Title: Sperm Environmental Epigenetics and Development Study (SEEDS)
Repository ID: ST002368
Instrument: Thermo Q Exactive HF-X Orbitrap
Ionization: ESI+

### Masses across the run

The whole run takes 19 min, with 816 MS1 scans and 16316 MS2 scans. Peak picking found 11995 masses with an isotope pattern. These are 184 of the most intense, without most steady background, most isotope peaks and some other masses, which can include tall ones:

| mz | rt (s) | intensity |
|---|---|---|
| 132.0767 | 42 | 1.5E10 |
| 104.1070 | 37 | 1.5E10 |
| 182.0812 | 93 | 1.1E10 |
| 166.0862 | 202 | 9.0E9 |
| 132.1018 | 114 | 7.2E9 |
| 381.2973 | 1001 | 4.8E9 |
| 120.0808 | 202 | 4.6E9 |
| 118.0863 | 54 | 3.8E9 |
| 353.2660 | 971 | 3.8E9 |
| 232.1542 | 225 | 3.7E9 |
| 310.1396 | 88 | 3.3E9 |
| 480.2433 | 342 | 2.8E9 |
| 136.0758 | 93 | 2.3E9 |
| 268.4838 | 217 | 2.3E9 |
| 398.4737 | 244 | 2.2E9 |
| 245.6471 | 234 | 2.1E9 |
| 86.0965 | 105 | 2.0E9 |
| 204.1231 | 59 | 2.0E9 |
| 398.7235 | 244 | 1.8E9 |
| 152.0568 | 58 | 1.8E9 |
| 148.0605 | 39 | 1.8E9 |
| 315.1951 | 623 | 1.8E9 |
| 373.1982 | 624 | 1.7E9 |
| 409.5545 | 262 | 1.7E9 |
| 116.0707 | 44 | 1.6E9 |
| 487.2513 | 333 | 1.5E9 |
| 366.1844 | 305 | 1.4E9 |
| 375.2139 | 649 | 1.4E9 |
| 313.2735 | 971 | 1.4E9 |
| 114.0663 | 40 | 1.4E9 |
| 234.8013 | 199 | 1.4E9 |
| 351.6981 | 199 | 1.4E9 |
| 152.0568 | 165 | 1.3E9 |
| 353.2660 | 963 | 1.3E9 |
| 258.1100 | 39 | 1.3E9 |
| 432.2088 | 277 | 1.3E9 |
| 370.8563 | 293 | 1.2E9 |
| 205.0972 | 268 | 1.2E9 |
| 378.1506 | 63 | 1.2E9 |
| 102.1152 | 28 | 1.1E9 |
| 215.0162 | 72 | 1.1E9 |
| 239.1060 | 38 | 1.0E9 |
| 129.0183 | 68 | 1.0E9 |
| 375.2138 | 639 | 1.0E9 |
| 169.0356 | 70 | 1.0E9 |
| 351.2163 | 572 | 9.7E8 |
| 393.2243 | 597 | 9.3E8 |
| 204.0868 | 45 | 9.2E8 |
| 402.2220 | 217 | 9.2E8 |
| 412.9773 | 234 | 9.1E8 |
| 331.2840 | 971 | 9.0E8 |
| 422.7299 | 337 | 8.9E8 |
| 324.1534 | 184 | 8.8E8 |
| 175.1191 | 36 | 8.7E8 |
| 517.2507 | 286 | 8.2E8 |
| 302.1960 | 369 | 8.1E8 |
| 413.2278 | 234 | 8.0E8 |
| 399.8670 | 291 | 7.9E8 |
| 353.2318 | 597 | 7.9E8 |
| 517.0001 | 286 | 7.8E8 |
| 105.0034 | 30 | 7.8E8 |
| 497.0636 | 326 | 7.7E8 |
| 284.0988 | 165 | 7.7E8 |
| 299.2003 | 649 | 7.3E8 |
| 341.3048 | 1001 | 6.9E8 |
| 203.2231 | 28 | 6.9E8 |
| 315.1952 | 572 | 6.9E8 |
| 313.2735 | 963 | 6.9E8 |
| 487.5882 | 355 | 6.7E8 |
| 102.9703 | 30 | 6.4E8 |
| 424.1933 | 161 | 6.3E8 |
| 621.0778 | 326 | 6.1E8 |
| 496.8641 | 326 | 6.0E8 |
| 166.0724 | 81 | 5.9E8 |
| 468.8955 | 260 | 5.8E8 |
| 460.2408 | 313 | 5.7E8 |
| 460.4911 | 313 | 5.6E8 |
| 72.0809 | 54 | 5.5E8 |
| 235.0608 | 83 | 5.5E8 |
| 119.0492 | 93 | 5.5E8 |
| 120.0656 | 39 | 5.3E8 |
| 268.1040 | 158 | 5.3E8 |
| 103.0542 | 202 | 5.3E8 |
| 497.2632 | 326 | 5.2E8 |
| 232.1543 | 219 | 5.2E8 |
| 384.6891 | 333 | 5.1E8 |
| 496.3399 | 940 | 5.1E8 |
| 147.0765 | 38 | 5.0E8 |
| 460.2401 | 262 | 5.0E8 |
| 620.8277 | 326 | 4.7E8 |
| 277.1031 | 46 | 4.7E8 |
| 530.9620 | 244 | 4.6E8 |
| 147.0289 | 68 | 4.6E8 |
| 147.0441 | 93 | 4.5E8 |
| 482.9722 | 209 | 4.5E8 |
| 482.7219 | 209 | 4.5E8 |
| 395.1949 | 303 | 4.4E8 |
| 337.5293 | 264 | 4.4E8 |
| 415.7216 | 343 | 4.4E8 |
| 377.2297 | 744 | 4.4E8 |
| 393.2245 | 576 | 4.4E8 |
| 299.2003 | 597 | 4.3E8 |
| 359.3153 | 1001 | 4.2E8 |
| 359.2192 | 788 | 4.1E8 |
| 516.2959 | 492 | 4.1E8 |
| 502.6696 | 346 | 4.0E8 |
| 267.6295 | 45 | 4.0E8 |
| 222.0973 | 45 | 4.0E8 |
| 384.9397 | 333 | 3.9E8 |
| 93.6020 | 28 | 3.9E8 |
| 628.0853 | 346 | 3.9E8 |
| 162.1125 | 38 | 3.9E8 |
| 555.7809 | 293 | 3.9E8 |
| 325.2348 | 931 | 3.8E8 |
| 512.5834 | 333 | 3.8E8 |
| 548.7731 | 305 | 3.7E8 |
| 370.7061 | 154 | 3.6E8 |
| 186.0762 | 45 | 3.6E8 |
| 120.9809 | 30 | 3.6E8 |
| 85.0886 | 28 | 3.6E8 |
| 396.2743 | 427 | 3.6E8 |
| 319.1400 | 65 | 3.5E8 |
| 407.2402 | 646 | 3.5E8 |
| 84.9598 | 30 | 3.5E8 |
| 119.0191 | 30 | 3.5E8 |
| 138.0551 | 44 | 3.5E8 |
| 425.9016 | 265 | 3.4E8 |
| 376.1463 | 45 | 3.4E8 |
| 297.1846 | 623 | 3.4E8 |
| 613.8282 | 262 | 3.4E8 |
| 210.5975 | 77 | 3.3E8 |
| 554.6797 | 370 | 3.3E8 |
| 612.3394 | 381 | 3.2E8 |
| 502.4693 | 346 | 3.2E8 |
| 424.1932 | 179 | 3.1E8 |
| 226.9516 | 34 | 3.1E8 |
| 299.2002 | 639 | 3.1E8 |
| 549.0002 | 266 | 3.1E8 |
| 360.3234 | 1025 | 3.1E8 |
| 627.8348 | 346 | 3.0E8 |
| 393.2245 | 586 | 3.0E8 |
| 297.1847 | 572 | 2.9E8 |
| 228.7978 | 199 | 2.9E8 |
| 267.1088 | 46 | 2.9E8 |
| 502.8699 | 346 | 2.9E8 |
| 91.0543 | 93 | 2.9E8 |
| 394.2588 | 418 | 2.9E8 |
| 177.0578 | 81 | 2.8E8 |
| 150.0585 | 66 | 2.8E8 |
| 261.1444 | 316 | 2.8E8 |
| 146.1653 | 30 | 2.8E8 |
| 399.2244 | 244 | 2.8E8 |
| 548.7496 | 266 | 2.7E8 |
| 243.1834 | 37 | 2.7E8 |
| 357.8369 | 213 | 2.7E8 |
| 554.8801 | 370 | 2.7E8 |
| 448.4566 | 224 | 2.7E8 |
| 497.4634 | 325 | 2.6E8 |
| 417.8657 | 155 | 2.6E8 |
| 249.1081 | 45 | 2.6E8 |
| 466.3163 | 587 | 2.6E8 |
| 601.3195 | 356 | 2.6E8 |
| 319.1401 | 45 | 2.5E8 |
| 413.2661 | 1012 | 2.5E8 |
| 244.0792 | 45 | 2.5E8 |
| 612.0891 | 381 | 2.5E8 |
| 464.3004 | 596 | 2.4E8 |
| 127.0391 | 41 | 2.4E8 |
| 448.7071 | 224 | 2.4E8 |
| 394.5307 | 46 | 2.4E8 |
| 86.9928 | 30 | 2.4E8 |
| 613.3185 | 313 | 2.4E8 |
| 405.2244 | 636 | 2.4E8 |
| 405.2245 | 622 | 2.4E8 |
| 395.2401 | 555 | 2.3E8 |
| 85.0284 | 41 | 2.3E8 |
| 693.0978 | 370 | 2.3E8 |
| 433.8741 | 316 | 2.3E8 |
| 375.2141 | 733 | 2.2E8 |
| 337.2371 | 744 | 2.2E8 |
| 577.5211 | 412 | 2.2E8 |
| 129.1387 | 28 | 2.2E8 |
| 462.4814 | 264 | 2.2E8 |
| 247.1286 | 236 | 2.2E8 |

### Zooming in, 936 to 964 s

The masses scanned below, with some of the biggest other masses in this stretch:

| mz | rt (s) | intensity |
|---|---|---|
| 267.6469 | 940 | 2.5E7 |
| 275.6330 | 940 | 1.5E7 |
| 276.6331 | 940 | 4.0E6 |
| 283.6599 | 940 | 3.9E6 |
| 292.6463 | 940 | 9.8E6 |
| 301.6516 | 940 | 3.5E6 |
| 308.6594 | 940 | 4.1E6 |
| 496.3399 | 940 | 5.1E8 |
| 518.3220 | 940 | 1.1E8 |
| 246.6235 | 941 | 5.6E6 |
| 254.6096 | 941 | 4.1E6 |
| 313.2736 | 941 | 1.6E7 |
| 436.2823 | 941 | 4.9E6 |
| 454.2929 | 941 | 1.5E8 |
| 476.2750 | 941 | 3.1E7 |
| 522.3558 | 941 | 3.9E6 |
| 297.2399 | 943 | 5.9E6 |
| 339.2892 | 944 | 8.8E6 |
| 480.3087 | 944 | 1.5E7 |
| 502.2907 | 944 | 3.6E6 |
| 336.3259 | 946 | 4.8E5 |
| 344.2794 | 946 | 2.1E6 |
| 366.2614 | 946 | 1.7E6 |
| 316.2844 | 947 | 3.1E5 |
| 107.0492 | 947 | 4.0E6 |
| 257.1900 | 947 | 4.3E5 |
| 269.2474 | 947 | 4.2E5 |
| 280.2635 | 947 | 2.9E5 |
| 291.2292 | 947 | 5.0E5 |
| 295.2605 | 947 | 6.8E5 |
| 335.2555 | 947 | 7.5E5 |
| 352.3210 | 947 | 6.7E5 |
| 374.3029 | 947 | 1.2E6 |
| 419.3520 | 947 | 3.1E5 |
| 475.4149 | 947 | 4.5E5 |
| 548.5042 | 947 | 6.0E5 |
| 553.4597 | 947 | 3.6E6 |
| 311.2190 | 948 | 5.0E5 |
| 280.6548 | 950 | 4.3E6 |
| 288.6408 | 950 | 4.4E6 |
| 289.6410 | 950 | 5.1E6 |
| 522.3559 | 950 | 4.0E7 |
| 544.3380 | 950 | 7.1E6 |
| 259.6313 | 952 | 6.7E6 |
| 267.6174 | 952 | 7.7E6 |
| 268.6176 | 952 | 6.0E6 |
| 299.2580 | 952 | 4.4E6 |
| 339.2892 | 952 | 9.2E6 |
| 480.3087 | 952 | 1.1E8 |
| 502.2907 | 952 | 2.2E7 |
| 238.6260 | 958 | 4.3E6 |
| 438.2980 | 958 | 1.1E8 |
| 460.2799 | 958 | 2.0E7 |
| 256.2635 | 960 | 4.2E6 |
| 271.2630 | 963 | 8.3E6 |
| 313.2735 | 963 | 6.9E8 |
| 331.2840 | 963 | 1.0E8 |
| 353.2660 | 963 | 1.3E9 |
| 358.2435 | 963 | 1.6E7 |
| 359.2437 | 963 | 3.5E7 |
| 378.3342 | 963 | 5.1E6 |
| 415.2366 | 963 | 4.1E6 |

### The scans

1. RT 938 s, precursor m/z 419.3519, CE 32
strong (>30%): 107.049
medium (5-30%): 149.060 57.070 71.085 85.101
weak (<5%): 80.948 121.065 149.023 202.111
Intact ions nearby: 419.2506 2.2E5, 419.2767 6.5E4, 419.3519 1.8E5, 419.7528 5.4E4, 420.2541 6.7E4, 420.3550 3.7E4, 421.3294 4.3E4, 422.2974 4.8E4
Likely formula C27H46O3 ([M+H]+, ion C27H47O3+). (p = 0.97) The spectrum may be mixed.
Structure candidates for C27H46O3 [M+H]+, most likely first:
octadecyl 3-(4-hydroxyphenyl)propanoate, CCCCCCCCCCCCCCCCCCOC(=O)CCc1ccc(O)cc1, p=0.29
none of these, p=0.71
Peak assignments:
57.070 = C4H9+
71.085 = C5H11+
85.101 = C6H13+
107.049 = C7H7O+
121.065 = C8H9O+
149.060 = C9H9O2+

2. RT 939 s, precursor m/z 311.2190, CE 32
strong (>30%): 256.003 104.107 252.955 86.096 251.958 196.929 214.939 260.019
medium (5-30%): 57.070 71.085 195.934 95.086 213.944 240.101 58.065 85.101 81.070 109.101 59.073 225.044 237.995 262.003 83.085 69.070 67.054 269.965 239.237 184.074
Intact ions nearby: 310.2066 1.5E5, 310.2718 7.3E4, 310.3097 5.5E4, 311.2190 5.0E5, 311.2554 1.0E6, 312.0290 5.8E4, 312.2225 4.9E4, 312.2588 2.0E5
By mass alone: 109.101 C8H13+, 104.107 C5H14NO+, 95.086 C7H11+, 86.096 C5H12N+, 85.101 C6H13+, 83.085 C6H11+, 81.070 C6H9+, 71.085 C5H11+, 69.070 C5H9+, 67.054 C5H7+, 58.065 C3H8N+, 57.070 C4H9+. The spectrum may be mixed.

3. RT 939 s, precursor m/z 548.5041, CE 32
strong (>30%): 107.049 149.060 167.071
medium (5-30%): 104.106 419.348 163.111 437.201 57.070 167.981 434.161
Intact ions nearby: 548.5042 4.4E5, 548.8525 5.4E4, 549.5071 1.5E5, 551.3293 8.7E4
The ion is C35H66NO3+. (p = 0.99).
Peak assignments:
57.070 = C4H9+
107.049 = C7H7O+
149.060 = C9H9O2+
167.071 = C9H11O3+

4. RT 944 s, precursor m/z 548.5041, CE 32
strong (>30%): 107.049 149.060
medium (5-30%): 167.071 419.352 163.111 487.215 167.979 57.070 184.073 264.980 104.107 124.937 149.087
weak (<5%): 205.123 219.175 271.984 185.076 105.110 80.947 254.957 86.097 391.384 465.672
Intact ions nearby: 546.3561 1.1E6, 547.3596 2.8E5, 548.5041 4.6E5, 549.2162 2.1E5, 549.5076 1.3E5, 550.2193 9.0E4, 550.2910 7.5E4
[M+NH4]+ of C35H62O3; probably Irganox 1076, CCCCCCCCCCCCCCCCCCOC(=O)CCc1cc(C(C)(C)C)c(O)c(C(C)(C)C)c1 or a near isomer. (p = 0.80).
Peak assignments:
57.070 = C4H9+
107.049 = C7H7O+
149.060 = C9H9O2+
163.111 = C11H15O+
167.071 = C9H11O3+
205.123 = C13H17O2+
219.175 = C15H23O+
419.352 = C27H47O3+ (loss of C8H19N)

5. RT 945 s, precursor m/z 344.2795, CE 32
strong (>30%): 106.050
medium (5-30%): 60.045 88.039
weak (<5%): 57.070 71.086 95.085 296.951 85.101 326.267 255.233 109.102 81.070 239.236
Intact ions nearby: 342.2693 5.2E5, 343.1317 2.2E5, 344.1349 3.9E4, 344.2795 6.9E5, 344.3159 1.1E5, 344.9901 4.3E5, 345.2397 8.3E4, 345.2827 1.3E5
Ser-C16:0, C19H37NO4, [M+H]+, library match (level 2). SMILES C(CCCCCCCCCCC)CCCC(=O)NC(CO)C(=O)O Chain, branch and double-bond positions are not determined.
Peak assignments:
57.070 = C4H9+
60.045 = C2H6NO+
71.086 = C5H11+
81.070 = C6H9+
85.101 = C6H13+
88.039 = C3H6NO2+
95.085 = C7H11+
106.050 = C3H8NO3+
109.102 = C8H13+

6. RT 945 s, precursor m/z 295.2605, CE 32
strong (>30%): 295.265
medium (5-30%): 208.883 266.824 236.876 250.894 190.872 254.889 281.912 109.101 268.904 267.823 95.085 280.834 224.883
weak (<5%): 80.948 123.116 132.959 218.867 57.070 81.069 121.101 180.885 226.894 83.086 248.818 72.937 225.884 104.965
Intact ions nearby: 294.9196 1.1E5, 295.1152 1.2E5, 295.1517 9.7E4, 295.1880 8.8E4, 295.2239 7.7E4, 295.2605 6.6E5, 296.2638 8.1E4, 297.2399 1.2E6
Likely inorganic or metal-containing ion. (p = 0.80)

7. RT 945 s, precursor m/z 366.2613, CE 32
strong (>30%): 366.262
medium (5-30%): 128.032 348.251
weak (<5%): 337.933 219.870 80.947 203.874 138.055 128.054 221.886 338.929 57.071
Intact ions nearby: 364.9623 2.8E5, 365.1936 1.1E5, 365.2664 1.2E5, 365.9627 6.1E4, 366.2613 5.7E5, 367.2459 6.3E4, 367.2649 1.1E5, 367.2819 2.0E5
Appears at about the same time as scan 5, and together they fit one molecule, C19H37NO4, as [M+H]+ there and [M+Na]+ here. Tentatively Ser-C16:0, CCCCCCCCCCCCCCCC(=O)NC(CO)C(=O)O or a related isomer (C19H37NO4, [M+Na]+). (p = 0.60). Likely class: Carboxylic acids and derivatives.
Peak assignments:
128.032 = C3H7NNaO3+
138.055 = C7H8NO2+
348.251 = C19H35NNaO3+ (loss of H2O)
366.262 = C19H37NNaO4+ precursor

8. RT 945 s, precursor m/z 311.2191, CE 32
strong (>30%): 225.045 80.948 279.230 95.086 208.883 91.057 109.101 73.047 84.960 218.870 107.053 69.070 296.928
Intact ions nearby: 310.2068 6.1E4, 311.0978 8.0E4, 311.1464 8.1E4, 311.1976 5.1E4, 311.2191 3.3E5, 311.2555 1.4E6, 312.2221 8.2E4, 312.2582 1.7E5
Ion formula probably C16H32NaO4+. A better scan would help confirm this. The spectrum may be mixed.

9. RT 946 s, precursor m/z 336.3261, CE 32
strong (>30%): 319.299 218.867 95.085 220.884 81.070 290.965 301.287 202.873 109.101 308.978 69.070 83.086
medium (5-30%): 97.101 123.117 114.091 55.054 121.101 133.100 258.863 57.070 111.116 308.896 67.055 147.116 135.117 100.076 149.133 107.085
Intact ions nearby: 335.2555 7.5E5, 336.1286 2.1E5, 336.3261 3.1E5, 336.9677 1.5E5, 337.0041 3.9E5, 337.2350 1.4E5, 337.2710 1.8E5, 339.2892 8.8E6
Tentatively the lipid FA 22:2 amide (C22H41NO, [M+H]+). (p = 0.86) The spectrum may be mixed.
Peak assignments:
55.054 = C4H7+
57.070 = C4H9+
67.055 = C5H7+
69.070 = C5H9+
81.070 = C6H9+
83.086 = C6H11+
95.085 = C7H11+
97.101 = C7H13+
100.076 = C5H10NO+
107.085 = C8H11+
109.101 = C8H13+
111.116 = C8H15+
114.091 = C6H12NO+
121.101 = C9H13+
123.117 = C9H15+
133.100 = C10H13+
135.117 = C10H15+
147.116 = C11H15+
149.133 = C11H17+ (loss of C11H25NO)
319.299 = C22H39O+ (loss of NH3)

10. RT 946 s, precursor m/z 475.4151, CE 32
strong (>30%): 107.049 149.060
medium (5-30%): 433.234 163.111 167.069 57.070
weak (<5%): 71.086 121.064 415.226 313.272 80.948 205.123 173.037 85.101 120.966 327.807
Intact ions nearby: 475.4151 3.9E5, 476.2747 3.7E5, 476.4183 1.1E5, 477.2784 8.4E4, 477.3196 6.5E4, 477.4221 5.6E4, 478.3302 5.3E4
[M+H]+ of C31H54O3; probably octadecyl 3-(3-tert-butyl-4-hydroxyphenyl)propanoate, CCCCCCCCCCCCCCCCCCOC(=O)CCc1ccc(O)c(C(C)(C)C)c1 or a near isomer. (p = 0.71). Likely class: Fatty Acyls.
Peak assignments:
57.070 = C4H9+
71.086 = C5H11+
107.049 = C7H7O+
149.060 = C9H9O2+
163.111 = C11H15O+
167.069 = C9H11O3+

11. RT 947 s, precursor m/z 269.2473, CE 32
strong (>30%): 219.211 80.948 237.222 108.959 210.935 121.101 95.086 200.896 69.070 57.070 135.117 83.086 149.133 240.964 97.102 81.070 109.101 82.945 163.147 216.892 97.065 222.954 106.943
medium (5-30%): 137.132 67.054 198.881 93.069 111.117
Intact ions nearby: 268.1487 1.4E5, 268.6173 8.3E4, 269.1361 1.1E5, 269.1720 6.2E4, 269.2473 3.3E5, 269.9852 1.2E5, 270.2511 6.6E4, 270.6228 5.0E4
The ion is C17H33O2+. (p = 0.98). Likely class: Fatty Acyls.
Peak assignments:
57.070 = C4H9+
67.054 = C5H7+
69.070 = C5H9+
81.070 = C6H9+ (loss of C11H24O2)
83.086 = C6H11+ (loss of C11H22O2)
93.069 = C7H9+
95.086 = C7H11+ (loss of C10H22O2)
97.065 = C6H9O+ (loss of C11H24O)
97.102 = C7H13+ (loss of C10H20O2)
109.101 = C8H13+ (loss of C9H20O2)
111.117 = C8H15+ (loss of C9H18O2)
121.101 = C9H13+
135.117 = C10H15+
137.132 = C10H17+ (loss of C7H16O2)
219.211 = C16H27+
237.222 = C16H29O+ (loss of CH4O)

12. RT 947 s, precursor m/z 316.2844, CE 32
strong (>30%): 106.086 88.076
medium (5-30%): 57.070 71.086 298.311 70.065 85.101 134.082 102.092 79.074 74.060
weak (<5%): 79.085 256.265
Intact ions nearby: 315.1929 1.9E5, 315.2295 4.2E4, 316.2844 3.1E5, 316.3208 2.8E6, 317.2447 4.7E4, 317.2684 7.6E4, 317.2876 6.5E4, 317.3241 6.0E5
Likely formula C18H37NO3 ([M+H]+, ion C18H38NO3+). (p = 0.70) The spectrum may be mixed.
Structure candidates for C18H37NO3 [M+H]+, most likely first:
N,N-bis(2-hydroxyethyl)tetradecanamide, CCCCCCCCCCCCCC(=O)N(CCO)CCO, p=0.25
none of these, p=0.75
Peak assignments:
57.070 = C4H9+
70.065 = C4H8N+
71.086 = C5H11+
74.060 = C3H8NO+
85.101 = C6H13+
88.076 = C4H10NO+
102.092 = C5H12NO+
106.086 = C4H12NO2+
134.082 = C5H12NO3+ (loss of C13H26)

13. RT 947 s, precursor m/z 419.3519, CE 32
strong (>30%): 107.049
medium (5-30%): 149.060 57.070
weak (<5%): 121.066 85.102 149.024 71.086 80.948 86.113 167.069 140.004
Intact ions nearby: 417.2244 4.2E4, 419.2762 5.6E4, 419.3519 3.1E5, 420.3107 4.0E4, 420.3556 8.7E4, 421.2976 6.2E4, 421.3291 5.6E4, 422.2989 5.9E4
Likely formula C27H46O3 ([M+H]+, ion C27H47O3+). (p = 0.97).
Structure candidates for C27H46O3 [M+H]+, most likely first:
octadecyl 3-(4-hydroxyphenyl)propanoate, CCCCCCCCCCCCCCCCCCOC(=O)CCc1ccc(O)cc1, p=0.29
none of these, p=0.71
Peak assignments:
57.070 = C4H9+
71.086 = C5H11+
107.049 = C7H7O+
121.066 = C8H9O+
149.060 = C9H9O2+

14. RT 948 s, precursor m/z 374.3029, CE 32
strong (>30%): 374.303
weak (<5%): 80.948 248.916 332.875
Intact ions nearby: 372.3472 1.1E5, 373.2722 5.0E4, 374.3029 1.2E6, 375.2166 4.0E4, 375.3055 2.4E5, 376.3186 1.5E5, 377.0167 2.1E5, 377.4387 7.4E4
The ion is C22H41NNaO2+. This ion alone may not settle the call.

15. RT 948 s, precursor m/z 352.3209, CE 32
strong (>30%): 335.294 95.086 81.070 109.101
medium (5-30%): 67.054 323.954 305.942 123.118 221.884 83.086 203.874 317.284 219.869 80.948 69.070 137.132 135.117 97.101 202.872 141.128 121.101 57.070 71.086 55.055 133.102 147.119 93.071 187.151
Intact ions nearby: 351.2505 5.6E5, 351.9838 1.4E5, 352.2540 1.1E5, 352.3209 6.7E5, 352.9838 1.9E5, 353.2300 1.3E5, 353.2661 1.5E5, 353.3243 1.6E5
Likely formula C22H38O2 ([M+NH4]+, ion C22H42NO2+). (p = 0.88).
Peak assignments:
55.055 = C4H7+
57.070 = C4H9+
67.054 = C5H7+
69.070 = C5H9+
71.086 = C5H11+
81.070 = C6H9+
83.086 = C6H11+
93.071 = C7H9+
95.086 = C7H11+
97.101 = C7H13+
109.101 = C8H13+
121.101 = C9H13+
123.118 = C9H15+
133.102 = C10H13+
135.117 = C10H15+
137.132 = C10H17+
141.128 = C9H17O+
317.284 = C22H37O+ (loss of H2O + NH3)
335.294 = C22H39O2+ (loss of NH3)

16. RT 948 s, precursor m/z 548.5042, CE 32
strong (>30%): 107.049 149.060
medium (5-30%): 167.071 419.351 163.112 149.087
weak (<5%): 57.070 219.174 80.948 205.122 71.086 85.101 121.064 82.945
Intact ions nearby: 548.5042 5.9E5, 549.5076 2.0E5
[M+NH4]+ of C35H62O3; probably Irganox 1076, CCCCCCCCCCCCCCCCCCOC(=O)CCc1cc(C(C)(C)C)c(O)c(C(C)(C)C)c1 or a near isomer. (p = 0.83).
Peak assignments:
57.070 = C4H9+
107.049 = C7H7O+
149.060 = C9H9O2+
163.112 = C11H15O+
167.071 = C9H11O3+
219.174 = C15H23O+
419.351 = C27H47O3+ (loss of C8H19N)

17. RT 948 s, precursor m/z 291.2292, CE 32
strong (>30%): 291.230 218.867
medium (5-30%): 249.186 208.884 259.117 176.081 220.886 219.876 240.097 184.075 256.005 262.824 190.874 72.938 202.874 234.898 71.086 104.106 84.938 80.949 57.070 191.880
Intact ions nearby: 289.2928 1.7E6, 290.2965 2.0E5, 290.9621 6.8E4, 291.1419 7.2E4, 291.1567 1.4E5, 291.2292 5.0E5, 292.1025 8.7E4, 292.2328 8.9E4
The ion is C17H32NaO2+. This ion alone may not settle the call.

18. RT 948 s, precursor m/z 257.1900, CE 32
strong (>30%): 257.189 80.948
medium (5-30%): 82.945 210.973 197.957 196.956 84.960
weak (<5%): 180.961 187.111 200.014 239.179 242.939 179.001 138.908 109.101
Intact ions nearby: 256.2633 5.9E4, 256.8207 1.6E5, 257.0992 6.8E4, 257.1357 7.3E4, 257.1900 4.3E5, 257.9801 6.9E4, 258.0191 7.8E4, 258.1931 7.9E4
By mass alone: 109.101 C8H13+. The spectrum may be mixed.

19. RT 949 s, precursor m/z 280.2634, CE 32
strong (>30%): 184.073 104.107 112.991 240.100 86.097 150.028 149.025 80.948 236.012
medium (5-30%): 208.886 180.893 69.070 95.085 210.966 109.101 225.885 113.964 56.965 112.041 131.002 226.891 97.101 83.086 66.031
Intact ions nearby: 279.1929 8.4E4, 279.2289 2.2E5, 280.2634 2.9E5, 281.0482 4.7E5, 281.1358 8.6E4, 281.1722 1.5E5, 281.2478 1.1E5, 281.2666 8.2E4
By mass alone: 109.101 C8H13+, 104.107 C5H14NO+, 97.101 C7H13+, 95.085 C7H11+, 86.097 C5H12N+, 83.086 C6H11+, 69.070 C5H9+.

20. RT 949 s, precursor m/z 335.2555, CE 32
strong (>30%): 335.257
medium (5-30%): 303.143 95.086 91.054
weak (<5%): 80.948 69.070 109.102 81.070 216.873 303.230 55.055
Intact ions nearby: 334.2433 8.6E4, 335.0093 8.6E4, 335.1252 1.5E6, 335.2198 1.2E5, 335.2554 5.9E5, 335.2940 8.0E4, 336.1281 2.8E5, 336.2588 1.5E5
Ion formula probably C21H35O3+. The spectrum may be mixed.

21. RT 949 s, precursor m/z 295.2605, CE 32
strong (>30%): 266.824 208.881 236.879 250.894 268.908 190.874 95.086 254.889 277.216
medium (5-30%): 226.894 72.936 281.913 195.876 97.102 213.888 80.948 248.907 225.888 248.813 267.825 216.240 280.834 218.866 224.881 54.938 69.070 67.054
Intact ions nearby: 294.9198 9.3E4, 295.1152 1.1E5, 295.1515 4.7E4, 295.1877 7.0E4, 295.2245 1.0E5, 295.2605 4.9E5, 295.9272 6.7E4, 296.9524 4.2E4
Likely inorganic or metal-containing ion. (p = 0.80)

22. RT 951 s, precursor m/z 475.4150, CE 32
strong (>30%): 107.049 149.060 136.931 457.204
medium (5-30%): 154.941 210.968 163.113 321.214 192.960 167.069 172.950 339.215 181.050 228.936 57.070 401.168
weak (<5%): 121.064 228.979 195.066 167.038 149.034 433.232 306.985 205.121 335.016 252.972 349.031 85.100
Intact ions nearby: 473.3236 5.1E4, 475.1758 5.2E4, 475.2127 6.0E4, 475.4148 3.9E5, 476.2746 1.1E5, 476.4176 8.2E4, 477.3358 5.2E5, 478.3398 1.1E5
Ion formula probably C31H55O3+. A better scan would help confirm this. (p = 0.77).
Structure candidates for C31H54O3 [M+H]+, most likely first:
octadecyl 3-(3-tert-butyl-4-hydroxyphenyl)propanoate, CCCCCCCCCCCCCCCCCCOC(=O)CCc1ccc(O)c(C(C)(C)C)c1, p=0.16
CCCCCCCCCCCCCCCCCCCCCCOC(=O)CCc1ccc(O)cc1 (in silico), p=0.03
none of these, p=0.81
Peak assignments:
57.070 = C4H9+
107.049 = C7H7O+
121.064 = C8H9O+
149.060 = C9H9O2+
163.113 = C11H15O+

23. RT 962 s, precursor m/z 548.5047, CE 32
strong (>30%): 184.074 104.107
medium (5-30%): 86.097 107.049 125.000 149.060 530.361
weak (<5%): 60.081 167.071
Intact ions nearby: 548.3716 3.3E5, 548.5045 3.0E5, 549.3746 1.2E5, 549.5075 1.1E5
By mass alone: 107.049 C7H7O+, 104.107 C5H14NO+, 86.097 C5H12N+. The spectrum may be mixed.

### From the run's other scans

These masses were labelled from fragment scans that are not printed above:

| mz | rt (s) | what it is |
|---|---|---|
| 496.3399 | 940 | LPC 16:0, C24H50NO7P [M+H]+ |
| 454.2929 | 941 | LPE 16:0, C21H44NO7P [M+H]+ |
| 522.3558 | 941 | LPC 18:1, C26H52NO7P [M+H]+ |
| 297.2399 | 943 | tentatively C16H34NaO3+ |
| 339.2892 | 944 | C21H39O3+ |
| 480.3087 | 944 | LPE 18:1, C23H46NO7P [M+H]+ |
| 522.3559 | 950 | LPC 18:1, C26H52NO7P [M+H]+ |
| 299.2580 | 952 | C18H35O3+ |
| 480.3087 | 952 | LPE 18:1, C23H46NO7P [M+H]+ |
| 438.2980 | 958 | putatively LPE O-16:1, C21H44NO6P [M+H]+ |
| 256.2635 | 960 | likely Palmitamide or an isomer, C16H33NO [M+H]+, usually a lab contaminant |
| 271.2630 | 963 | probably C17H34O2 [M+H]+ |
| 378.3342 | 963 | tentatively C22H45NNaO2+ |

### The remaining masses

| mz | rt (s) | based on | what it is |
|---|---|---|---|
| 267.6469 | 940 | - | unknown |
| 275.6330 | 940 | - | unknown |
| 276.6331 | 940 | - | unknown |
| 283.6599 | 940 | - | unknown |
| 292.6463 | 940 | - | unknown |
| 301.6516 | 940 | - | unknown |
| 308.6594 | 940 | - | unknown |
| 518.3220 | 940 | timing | probably [M+Na]+ of the molecule that gives 496.3399 (LPC 16:0) |
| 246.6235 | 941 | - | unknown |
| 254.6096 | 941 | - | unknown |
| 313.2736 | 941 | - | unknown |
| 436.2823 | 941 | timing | probably [M+H-H2O]+ of the molecule that gives 454.2929 (LPE 16:0) |
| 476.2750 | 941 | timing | probably [M+Na]+ of the molecule that gives 454.2929 (LPE 16:0) |
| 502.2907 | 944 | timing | probably [M+Na]+ of the molecule that gives 480.3087 (LPE 18:1) |
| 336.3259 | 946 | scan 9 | tentatively FA 22:2 amide, C22H41NO [M+H]+ (the spectrum may be mixed), usually a lab contaminant |
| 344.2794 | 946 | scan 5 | putatively Ser-C16:0 or an isomer, C19H37NO4 [M+H]+ |
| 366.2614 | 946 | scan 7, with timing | probably [M+Na]+ of the molecule that gives 344.2794 (putatively Ser-C16:0 or an isomer) |
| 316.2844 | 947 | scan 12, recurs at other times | probably C18H37NO3 [M+H]+ (the spectrum may be mixed) (perhaps background, or a peak's tail) |
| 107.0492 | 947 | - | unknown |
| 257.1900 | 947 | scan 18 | unknown |
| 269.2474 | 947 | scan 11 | C17H33O2+ |
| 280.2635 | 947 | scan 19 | unknown |
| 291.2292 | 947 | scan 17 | probably C17H32NaO2+ |
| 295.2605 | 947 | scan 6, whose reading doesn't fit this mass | unknown |
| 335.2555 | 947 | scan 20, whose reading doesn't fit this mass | unknown |
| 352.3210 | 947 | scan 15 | probably C22H38O2 [M+NH4]+ |
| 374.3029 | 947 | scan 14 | probably C22H41NNaO2+ |
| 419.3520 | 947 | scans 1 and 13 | probably C27H46O3 [M+H]+ (the spectrum may be mixed) |
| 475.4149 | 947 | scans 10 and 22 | likely octadecyl 3-(3-tert-butyl-4-hydroxyphenyl)propanoate or an isomer, C31H54O3 [M+H]+, usually a lab contaminant |
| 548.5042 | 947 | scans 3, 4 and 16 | likely Irganox 1076 or an isomer, C35H62O3 [M+NH4]+, usually a lab contaminant |
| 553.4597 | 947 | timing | probably [M+Na]+ of the molecule that gives 548.5042 (likely Irganox 1076 or an isomer), usually a lab contaminant |
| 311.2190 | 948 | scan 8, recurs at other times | tentatively C16H32NaO4+ (the spectrum may be mixed) (perhaps background, or a peak's tail) |
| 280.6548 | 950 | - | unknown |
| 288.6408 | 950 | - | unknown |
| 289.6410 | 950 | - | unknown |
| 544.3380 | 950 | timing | probably [M+Na]+ of the molecule that gives 522.3559 (LPC 18:1) |
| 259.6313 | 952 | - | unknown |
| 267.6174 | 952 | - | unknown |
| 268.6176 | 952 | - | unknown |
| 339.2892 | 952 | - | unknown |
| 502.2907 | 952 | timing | probably [M+Na]+ of the molecule that gives 480.3087 (LPE 18:1) |
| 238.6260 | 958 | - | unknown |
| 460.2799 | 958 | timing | probably [M+Na]+ of the molecule that gives 438.2980 (putatively LPE O-16:1) |
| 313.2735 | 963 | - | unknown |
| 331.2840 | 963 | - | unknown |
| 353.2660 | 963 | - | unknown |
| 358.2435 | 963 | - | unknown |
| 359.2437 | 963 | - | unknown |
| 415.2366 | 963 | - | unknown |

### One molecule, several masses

- At 940 s, 2 masses probably come from one molecule, LPC 16:0 (C24H50NO7P): 496.3399 [M+H]+ and 518.3220 [M+Na]+.
- At 941 s, 3 masses probably come from one molecule, LPE 16:0 (C21H44NO7P): 454.2929 [M+H]+, 476.2750 [M+Na]+ and 436.2823 [M+H-H2O]+.
- At 944 s, 2 masses probably come from one molecule, LPE 18:1 (C23H46NO7P): 480.3087 [M+H]+ and 502.2907 [M+Na]+.
- At 946 s, 2 masses probably come from one molecule, putatively Ser-C16:0 or an isomer (C19H37NO4): 344.2794 [M+H]+ and 366.2614 [M+Na]+.
- At 947 s, 2 masses probably come from one molecule, likely Irganox 1076 or an isomer (C35H62O3), usually a lab contaminant: 548.5042 [M+NH4]+ and 553.4597 [M+Na]+.
- At 950 s, 2 masses probably come from one molecule, LPC 18:1 (C26H52NO7P): 522.3559 [M+H]+ and 544.3380 [M+Na]+.
- At 952 s, 2 masses probably come from one molecule, LPE 18:1 (C23H46NO7P): 480.3087 [M+H]+ and 502.2907 [M+Na]+.
- At 958 s, 2 masses probably come from one molecule, putatively LPE O-16:1 (C21H44NO6P): 438.2980 [M+H]+ and 460.2799 [M+Na]+.